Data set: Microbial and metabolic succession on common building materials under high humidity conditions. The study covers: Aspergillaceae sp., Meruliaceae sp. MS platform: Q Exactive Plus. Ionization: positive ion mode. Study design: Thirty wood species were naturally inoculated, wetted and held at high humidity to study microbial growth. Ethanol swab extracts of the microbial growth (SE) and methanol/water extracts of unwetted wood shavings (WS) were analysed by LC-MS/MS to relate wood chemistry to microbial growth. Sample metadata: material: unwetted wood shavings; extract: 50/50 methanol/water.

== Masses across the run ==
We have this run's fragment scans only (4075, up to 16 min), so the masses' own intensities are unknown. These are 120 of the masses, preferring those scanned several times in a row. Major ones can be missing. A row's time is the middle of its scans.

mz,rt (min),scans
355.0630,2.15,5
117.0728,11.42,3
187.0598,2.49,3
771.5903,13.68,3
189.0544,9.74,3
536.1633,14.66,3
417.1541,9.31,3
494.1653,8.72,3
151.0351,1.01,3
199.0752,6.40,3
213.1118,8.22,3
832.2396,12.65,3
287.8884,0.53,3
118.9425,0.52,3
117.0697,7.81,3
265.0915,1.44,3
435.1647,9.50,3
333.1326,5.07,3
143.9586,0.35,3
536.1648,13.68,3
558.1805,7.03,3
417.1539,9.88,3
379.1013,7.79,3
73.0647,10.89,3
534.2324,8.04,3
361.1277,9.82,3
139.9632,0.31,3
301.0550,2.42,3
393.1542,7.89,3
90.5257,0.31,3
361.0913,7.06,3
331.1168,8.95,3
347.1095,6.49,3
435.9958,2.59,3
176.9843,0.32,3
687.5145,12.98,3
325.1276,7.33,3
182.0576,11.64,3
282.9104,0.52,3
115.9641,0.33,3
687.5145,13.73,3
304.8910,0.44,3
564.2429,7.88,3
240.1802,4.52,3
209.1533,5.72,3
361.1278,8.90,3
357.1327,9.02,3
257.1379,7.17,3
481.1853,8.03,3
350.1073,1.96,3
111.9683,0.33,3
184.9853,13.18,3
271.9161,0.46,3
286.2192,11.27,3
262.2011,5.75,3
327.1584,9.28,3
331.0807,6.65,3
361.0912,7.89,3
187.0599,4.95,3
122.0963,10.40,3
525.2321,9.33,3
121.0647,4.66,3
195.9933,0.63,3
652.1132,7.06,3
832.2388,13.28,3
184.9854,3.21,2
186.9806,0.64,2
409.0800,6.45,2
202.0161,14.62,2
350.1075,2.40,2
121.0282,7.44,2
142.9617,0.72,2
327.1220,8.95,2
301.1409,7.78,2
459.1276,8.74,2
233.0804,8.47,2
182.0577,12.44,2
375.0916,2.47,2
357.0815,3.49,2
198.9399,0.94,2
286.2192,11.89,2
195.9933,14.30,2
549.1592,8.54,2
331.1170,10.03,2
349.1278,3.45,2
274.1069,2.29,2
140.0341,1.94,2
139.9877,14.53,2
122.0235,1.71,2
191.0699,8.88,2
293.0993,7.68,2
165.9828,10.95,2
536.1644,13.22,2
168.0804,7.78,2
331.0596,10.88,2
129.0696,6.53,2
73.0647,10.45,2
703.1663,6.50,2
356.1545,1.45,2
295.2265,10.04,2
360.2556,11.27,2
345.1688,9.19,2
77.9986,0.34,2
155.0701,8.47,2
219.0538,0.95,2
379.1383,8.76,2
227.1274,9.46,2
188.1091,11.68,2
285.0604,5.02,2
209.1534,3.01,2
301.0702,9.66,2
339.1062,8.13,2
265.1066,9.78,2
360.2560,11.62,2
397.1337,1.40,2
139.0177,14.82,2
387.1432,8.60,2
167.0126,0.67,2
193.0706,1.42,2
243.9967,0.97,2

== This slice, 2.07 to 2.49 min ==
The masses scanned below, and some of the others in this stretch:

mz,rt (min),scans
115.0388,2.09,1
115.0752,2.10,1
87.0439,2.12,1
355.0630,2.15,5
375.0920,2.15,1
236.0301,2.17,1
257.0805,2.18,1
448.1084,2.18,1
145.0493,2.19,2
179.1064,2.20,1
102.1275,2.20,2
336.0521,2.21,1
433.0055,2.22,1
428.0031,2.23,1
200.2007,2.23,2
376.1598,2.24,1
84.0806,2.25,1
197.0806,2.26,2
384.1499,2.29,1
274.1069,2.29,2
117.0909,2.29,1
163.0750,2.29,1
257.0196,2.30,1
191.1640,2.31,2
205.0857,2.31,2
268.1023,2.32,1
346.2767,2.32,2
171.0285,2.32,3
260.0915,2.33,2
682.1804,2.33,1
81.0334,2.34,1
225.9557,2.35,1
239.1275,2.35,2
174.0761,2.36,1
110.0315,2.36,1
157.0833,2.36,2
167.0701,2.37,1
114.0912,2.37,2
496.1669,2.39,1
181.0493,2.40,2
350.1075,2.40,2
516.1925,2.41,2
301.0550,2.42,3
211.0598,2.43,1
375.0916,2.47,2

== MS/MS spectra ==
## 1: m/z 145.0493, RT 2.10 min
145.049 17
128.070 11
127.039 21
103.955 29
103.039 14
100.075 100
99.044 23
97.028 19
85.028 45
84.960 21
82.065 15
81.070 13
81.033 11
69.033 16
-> Tentative composition C6H9O4+.

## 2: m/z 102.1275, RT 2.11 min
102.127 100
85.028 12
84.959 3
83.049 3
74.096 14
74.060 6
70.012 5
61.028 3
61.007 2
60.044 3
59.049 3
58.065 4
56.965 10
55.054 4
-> [M+H]+ of C6H15N; best candidate, uncertain: Triethylamine, CCN(CC)CC.

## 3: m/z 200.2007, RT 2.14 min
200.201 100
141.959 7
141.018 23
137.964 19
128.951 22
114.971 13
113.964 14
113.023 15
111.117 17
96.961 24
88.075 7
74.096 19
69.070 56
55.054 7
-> Likely formula C12H25NO ([M+H]+, ion C12H26NO+).

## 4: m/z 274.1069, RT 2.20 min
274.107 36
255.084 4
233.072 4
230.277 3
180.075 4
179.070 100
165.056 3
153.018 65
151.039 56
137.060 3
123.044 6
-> Tentative composition C15H16NO4+.
Peak assignments:
- m/z 123.044 C7H7O2+
- m/z 151.039 C8H7O3+
- m/z 153.018 C7H5O4+
- m/z 179.070 C10H11O3+
- m/z 274.107 C15H16NO4+ (precursor)

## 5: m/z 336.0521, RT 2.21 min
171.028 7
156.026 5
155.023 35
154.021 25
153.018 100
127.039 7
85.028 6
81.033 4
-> By mass alone: 127.039 C6H7O3+, 85.028 C4H5O2+. No formula scored well. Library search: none.

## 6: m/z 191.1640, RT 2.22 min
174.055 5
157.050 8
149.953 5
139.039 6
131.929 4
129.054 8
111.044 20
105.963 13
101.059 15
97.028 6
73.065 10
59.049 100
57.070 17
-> Likely formula C10H22O3 ([M+H]+, ion C10H23O3+).
Peak assignments:
- m/z 57.070 C4H9+
- m/z 59.049 C3H7O+
- m/z 73.065 C4H9O+
- m/z 101.059 C5H9O2+
Structure candidates for C10H22O3 [M+H]+, most likely first:
- 1-(1-butoxypropan-2-yloxy)propan-2-ol, CCCCOCC(C)OCC(C)O, p=0.07
- 3-(3-butoxypropoxy)propan-1-ol, CCCCOCCCOCCCO (in silico), p=0.07
- other, p=0.86

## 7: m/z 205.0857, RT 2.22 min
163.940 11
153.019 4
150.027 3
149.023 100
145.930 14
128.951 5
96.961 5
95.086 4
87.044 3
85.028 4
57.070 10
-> [M+H-H2O]+ of C12H14O4; probably Monobutyl phthalate, CCCCOC(=O)c1ccccc1C(=O)O or a near isomer.
Peak assignments:
- m/z 57.070 C4H9+
- m/z 149.023 C8H5O3+
Structure candidates for C12H14O4 [M+H-H2O]+, most likely first:
- Monobutyl phthalate, CCCCOC(=O)c1ccccc1C(=O)O, p=0.32
- other, p=0.68

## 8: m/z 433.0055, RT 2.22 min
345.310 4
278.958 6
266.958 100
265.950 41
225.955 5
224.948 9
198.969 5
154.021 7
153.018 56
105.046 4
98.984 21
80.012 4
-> Reads as inorganic or metal-containing ion.

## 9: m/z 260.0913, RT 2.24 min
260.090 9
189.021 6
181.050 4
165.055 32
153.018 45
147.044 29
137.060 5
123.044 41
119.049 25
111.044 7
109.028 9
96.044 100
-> Likely formula C14H14NO4 ([M]+, ion C14H14NO4+).
Peak assignments:
- m/z 96.044 C5H6NO+
- m/z 109.028 C6H5O2+
- m/z 111.044 C6H7O2+
- m/z 119.049 C8H7O+
- m/z 123.044 C7H7O2+
- m/z 137.060 C8H9O2+
- m/z 147.044 C9H7O2+
- m/z 153.018 C7H5O4+
- m/z 165.055 C9H9O3+
- m/z 181.050 C9H9O4+
- m/z 260.090 C14H14NO4+ (precursor)
Structure candidates for C14H14NO4 [M]+, most likely first:
- O=C(O)C(Cc1ccc(O)cc1)[n+]1cccc(O)c1 (in silico), p=0.21
- other, p=0.79

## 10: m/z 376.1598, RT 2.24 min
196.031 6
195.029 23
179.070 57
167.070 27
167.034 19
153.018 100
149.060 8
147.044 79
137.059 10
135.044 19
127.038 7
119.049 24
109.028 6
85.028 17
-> Likely formula C16H22O9 ([M+NH4]+, ion C16H26NO9+).
Peak assignments:
- m/z 85.028 C4H5O2+
- m/z 109.028 C6H5O2+
- m/z 119.049 C8H7O+
- m/z 127.038 C6H7O3+
- m/z 135.044 C8H7O2+
- m/z 137.059 C8H9O2+
- m/z 147.044 C9H7O2+
- m/z 149.060 C9H9O2+
- m/z 153.018 C7H5O4+
- m/z 167.034 C8H7O4+
- m/z 167.070 C9H11O3+
- m/z 179.070 C10H11O3+
- m/z 195.029 C9H7O5+
Structure candidates for C16H22O9 [M+NH4]+, most likely first:
- COc1cc(C2OC3OC(CO)C(O)C(O)C3OC2CO)ccc1O, p=0.04
- COc1cc(C2OC2CO)ccc1OC1OC(CO)C(O)C(O)C1O (in silico), p=0.04
- COc1cc(C2OC3C(OC2CO)OC(CO)C(O)C3O)ccc1O, p=0.03
- other, p=0.89

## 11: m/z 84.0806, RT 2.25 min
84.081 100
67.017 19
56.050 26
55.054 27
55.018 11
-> Likely formula C5H9N ([M+H]+, ion C5H10N+).
Peak assignments:
- m/z 55.054 C4H7+
- m/z 56.050 C3H6N+
- m/z 84.081 C5H10N+ (precursor)
Structure candidates for C5H9N [M+H]+, most likely first:
- 1,2,3,6-Tetrahydropyridine, C1=CCNCC1, p=0.25
- 2-ethyl-3-methyl-2H-azirine, CCC1N=C1C, p=0.14
- 2-methyl-1-azabicyclo[1.1.1]pentane, CC1C2CN1C2, p=0.09
- other, p=0.52

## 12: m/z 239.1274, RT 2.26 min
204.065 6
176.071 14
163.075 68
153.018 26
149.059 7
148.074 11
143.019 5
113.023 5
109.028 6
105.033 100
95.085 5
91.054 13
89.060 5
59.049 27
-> Likely formula C13H18O4 ([M+H]+, ion C13H19O4+).
Peak assignments:
- m/z 59.049 C3H7O+
- m/z 89.060 C4H9O2+
- m/z 91.054 C7H7+
- m/z 95.085 C7H11+
- m/z 105.033 C7H5O+
- m/z 109.028 C6H5O2+
- m/z 113.023 C5H5O3+
- m/z 149.059 C9H9O2+
- m/z 153.018 C7H5O4+
- m/z 163.075 C10H11O2+
Structure candidates for C13H18O4 [M+H]+, most likely first:
- 2-[2-(2-methoxyethoxy)ethoxy]-1-phenylethanone, COCCOCCOCC(=O)c1ccccc1, p=0.14
- 1-(2-hydroxypropoxy)propan-2-yl benzoate, CC(O)COCC(C)OC(=O)c1ccccc1, p=0.09
- other, p=0.77

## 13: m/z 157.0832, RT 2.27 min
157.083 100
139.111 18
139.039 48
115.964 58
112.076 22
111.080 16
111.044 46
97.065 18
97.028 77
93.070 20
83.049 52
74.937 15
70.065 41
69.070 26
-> By mass alone: 112.076 C6H10NO+, 111.044 C6H7O2+, 97.028 C5H5O2+, 83.049 C5H7O+. No formula scored well. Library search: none.

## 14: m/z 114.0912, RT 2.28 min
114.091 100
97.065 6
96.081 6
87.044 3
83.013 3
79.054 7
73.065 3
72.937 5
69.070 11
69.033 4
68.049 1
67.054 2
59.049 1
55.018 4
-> Composition C6H12NO+; not identified further.
Peak assignments:
- m/z 55.018 C3H3O+
- m/z 59.049 C3H7O+
- m/z 67.054 C5H7+
- m/z 68.049 C4H6N+
- m/z 69.033 C4H5O+
- m/z 69.070 C5H9+
- m/z 73.065 C4H9O+
- m/z 79.054 C6H7+
- m/z 96.081 C6H10N+
- m/z 97.065 C6H9O+
- m/z 114.091 C6H12NO+ (precursor)

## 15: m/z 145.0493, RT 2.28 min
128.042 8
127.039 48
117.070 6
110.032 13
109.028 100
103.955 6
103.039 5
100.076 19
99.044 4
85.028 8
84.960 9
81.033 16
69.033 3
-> Composition C6H9O4+; not identified further.
Peak assignments:
- m/z 81.033 C5H5O+
- m/z 85.028 C4H5O2+
- m/z 103.039 C4H7O3+
- m/z 109.028 C6H5O2+
- m/z 127.039 C6H7O3+

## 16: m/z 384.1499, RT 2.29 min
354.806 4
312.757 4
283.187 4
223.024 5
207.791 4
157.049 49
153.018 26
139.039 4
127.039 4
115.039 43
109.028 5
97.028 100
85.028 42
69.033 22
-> Likely formula C14H22O11 ([M+NH4]+, ion C14H26NO11+).
Peak assignments:
- m/z 69.033 C4H5O+
- m/z 85.028 C4H5O2+
- m/z 97.028 C5H5O2+
- m/z 109.028 C6H5O2+
- m/z 115.039 C5H7O3+
- m/z 127.039 C6H7O3+
- m/z 153.018 C7H5O4+
- m/z 157.049 C7H9O4+

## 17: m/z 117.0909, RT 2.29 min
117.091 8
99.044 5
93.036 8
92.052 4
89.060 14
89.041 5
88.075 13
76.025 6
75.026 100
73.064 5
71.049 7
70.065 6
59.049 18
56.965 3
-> Composition C6H13O2+; not identified further. A better scan would help confirm this. Some main peaks are unassigned, so the spectrum may be mixed.

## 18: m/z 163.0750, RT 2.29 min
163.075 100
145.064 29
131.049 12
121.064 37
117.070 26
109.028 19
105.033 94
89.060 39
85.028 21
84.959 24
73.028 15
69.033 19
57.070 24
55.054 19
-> Composition C10H11O2+; not identified further. Possibly formed in the source.
Peak assignments:
- m/z 55.054 C4H7+
- m/z 69.033 C4H5O+
- m/z 73.028 C3H5O2+
- m/z 85.028 C4H5O2+
- m/z 105.033 C7H5O+
- m/z 109.028 C6H5O2+
- m/z 117.070 C9H9+
- m/z 121.064 C8H9O+
- m/z 131.049 C9H7O+
- m/z 145.064 C10H9O+
- m/z 163.075 C10H11O2+ (precursor)

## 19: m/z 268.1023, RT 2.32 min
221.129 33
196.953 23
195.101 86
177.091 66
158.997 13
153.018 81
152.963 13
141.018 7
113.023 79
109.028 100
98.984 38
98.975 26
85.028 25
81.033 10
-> Composition C9H18NO8+; not identified further. A better scan would help confirm this.

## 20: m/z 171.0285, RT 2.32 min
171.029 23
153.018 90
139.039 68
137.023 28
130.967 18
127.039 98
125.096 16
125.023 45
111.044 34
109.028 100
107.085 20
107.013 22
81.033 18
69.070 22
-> Formula C7H6O5, ion [M+H]+. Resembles Gallic acid (c1c(C(=O)O)cc(O)c(O)c1O) but not peak for peak; possibly an isomer.
Peak assignments:
- m/z 81.033 C5H5O+
- m/z 109.028 C6H5O2+
- m/z 125.023 C6H5O3+
- m/z 127.039 C6H7O3+
- m/z 153.018 C7H5O4+
- m/z 171.029 C7H7O5+ (precursor)

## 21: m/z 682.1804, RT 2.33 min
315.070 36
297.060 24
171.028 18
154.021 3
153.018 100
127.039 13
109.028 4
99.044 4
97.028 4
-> Likely formula C13H16O10 ([2M+NH4]+, ion C26H36NO20+). Another ion of the same compound would help confirm this.
Peak assignments:
- m/z 99.044 C5H7O2+
- m/z 127.039 C6H7O3+
- m/z 153.018 C7H5O4+
- m/z 171.028 C7H7O5+
- m/z 297.060 C13H13O8+
- m/z 315.070 C13H15O9+

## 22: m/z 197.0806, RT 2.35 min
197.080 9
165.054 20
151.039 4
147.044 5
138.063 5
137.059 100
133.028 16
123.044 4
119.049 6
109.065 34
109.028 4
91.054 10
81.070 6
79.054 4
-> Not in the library, but it fragments like 1-(2,4-dihydroxy-5-methylphenyl)-2-(4-methylphenoxy)ethanone (Cc1ccc(OCC(=O)c2cc(C)c(O)cc2O)cc1) offset by -76.0313 = -C6H4. Ion C10H13O4+, neutral C10H12O4. The formula is firmer than the structure.
Peak assignments:
- m/z 79.054 C6H7+
- m/z 81.070 C6H9+
- m/z 91.054 C7H7+
- m/z 109.065 C7H9O+
- m/z 119.049 C8H7O+
- m/z 123.044 C7H7O2+
- m/z 137.059 C8H9O2+
- m/z 147.044 C9H7O2+
- m/z 151.039 C8H7O3+
- m/z 165.054 C9H9O3+
- m/z 197.080 C10H13O4+ (precursor)

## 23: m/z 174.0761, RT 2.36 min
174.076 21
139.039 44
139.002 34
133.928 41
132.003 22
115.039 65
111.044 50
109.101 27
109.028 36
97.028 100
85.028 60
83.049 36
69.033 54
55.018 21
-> Composition C7H12NO4+; not identified further.
Peak assignments:
- m/z 55.018 C3H3O+
- m/z 69.033 C4H5O+
- m/z 83.049 C5H7O+
- m/z 85.028 C4H5O2+
- m/z 97.028 C5H5O2+
- m/z 109.028 C6H5O2+
- m/z 111.044 C6H7O2+
- m/z 115.039 C5H7O3+
- m/z 139.039 C7H7O3+
- m/z 174.076 C7H12NO4+ (precursor)

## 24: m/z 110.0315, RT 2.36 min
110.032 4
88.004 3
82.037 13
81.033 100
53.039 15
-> Composition C6H5O2+; not identified further. What was isolated is the M+1 isotope of that ion.

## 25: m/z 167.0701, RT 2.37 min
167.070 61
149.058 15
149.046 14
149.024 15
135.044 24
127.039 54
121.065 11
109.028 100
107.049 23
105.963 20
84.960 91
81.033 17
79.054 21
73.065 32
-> Likely formula C9H10O3 ([M+H]+, ion C9H11O3+).
Peak assignments:
- m/z 79.054 C6H7+
- m/z 81.033 C5H5O+
- m/z 107.049 C7H7O+
- m/z 109.028 C6H5O2+
- m/z 121.065 C8H9O+
- m/z 127.039 C6H7O3+
- m/z 135.044 C8H7O2+
- m/z 167.070 C9H11O3+ (precursor)

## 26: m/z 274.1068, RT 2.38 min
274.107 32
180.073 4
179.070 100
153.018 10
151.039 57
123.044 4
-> C15H16NO4+ fits the precursor's mass; [M+H]+ of C15H15NO4. Structure not assigned.
Peak assignments:
- m/z 123.044 C7H7O2+
- m/z 151.039 C8H7O3+
- m/z 153.018 C7H5O4+
- m/z 179.070 C10H11O3+
- m/z 274.107 C15H16NO4+ (precursor)

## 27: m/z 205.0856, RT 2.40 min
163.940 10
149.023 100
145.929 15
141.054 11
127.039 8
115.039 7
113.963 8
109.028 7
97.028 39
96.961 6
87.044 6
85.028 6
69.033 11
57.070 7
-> Composition C12H13O3+; not identified further. Possibly formed in the source.
Peak assignments:
- m/z 57.070 C4H9+
- m/z 69.033 C4H5O+
- m/z 85.028 C4H5O2+
- m/z 87.044 C4H7O2+
- m/z 97.028 C5H5O2+
- m/z 109.028 C6H5O2+
- m/z 115.039 C5H7O3+
- m/z 127.039 C6H7O3+
- m/z 141.054 C7H9O3+
- m/z 149.023 C8H5O3+

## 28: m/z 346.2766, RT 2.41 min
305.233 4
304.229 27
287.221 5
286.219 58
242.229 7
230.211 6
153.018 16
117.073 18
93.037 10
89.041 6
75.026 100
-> Neutral losses: C3H6 to 304.229. Formula candidates: C19H40NO2S+ 0.13. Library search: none.

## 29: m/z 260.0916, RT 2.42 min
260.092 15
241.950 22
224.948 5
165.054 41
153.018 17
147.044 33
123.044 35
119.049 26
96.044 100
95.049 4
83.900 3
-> Likely formula C14H14NO4 ([M]+, ion C14H14NO4+).
Peak assignments:
- m/z 96.044 C5H6NO+
- m/z 119.049 C8H7O+
- m/z 123.044 C7H7O2+
- m/z 147.044 C9H7O2+
- m/z 153.018 C7H5O4+
- m/z 165.054 C9H9O3+
- m/z 260.092 C14H14NO4+ (precursor)
Structure candidates for C14H14NO4 [M]+, most likely first:
- O=C(O)C(Cc1ccc(O)cc1)[n+]1cccc(O)c1 (in silico), p=0.22
- other, p=0.78

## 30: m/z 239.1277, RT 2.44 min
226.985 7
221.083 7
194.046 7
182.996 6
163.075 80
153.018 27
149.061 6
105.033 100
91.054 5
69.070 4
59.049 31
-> Likely formula C13H18O4 ([M+H]+, ion C13H19O4+).
Peak assignments:
- m/z 59.049 C3H7O+
- m/z 91.054 C7H7+
- m/z 105.033 C7H5O+
- m/z 149.061 C9H9O2+
- m/z 153.018 C7H5O4+
- m/z 163.075 C10H11O2+
Structure candidates for C13H18O4 [M+H]+, most likely first:
- 2-[2-(2-methoxyethoxy)ethoxy]-1-phenylethanone, COCCOCCOCC(=O)c1ccccc1, p=0.14
- 1-(2-hydroxypropoxy)propan-2-yl benzoate, CC(O)COCC(C)OC(=O)c1ccccc1, p=0.09
- other, p=0.77

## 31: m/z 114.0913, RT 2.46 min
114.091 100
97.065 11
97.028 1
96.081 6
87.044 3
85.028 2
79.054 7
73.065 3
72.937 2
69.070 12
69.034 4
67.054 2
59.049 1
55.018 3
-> Composition C6H12NO+; not identified further.
Peak assignments:
- m/z 55.018 C3H3O+
- m/z 59.049 C3H7O+
- m/z 67.054 C5H7+
- m/z 69.034 C4H5O+
- m/z 69.070 C5H9+
- m/z 73.065 C4H9O+
- m/z 79.054 C6H7+
- m/z 96.081 C6H10N+
- m/z 97.065 C6H9O+
- m/z 114.091 C6H12NO+ (precursor)

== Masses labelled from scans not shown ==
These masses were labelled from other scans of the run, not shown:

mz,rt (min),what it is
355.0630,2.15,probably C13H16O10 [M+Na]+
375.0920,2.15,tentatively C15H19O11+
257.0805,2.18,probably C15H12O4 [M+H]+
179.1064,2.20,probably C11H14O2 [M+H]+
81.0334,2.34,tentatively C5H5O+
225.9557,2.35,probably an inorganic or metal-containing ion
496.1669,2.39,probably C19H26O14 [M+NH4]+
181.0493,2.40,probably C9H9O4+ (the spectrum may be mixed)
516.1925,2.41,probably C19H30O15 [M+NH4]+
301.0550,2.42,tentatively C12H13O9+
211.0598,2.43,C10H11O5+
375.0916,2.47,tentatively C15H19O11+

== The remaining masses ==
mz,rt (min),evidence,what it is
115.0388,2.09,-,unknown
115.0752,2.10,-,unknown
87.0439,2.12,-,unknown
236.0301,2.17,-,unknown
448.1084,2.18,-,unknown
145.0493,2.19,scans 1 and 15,tentatively C6H9O4+
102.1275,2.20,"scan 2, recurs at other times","tentatively Triethylamine, C6H15N [M+H]+, usually a lab contaminant (perhaps background, or a peak's tail)"
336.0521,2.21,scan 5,unknown
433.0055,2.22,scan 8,probably an inorganic or metal-containing ion
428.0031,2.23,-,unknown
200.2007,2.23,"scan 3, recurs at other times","probably C12H25NO [M+H]+ (perhaps background, or a peak's tail)"
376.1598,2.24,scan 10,probably C16H22O9 [M+NH4]+
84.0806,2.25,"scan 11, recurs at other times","probably C5H9N [M+H]+ (perhaps background, or a peak's tail)"
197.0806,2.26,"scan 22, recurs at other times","C10H13O4+ (perhaps background, or a peak's tail)"
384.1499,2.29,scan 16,probably C14H22O11 [M+NH4]+
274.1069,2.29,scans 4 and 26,probably C15H15NO4 [M+H]+
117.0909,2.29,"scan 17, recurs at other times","probably C6H13O2+ (the spectrum may be mixed) (perhaps background, or a peak's tail)"
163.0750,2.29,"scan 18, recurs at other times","C10H11O2+ (perhaps background, or a peak's tail)"
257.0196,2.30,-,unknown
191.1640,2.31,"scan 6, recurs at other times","probably C10H22O3 [M+H]+ (perhaps background, or a peak's tail)"
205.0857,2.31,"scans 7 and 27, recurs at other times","likely Monobutyl phthalate or an isomer, C12H14O4 [M+H-H2O]+, usually a lab contaminant (perhaps background, or a peak's tail)"
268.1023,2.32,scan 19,probably C9H18NO8+
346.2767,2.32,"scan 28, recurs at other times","unknown (perhaps background, or a peak's tail)"
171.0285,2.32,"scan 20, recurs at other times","tentatively Gallic acid or an isomer, C7H6O5 [M+H]+ (perhaps background, or a peak's tail)"
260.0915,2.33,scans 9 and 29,probably C14H14NO4 [M]+
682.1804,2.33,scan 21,probably C13H16O10 [2M+NH4]+
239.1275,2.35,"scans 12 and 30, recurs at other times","probably C13H18O4 [M+H]+ (perhaps background, or a peak's tail)"
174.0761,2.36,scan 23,C7H12NO4+
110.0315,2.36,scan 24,perhaps an isotope peak of C6H5O2+
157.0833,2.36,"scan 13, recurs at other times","unknown (perhaps background, or a peak's tail)"
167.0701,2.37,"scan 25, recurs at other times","probably C9H10O3 [M+H]+ (perhaps background, or a peak's tail)"
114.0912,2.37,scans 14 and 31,C6H12NO+
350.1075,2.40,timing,probably [M+NH4]+ of the molecule that gives 682.1804 (C13H16O10)

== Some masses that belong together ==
- At 2.33 min, 2 masses probably come from one molecule, C13H16O10: 682.1804 [2M+NH4]+ and 350.1075 [M+NH4]+.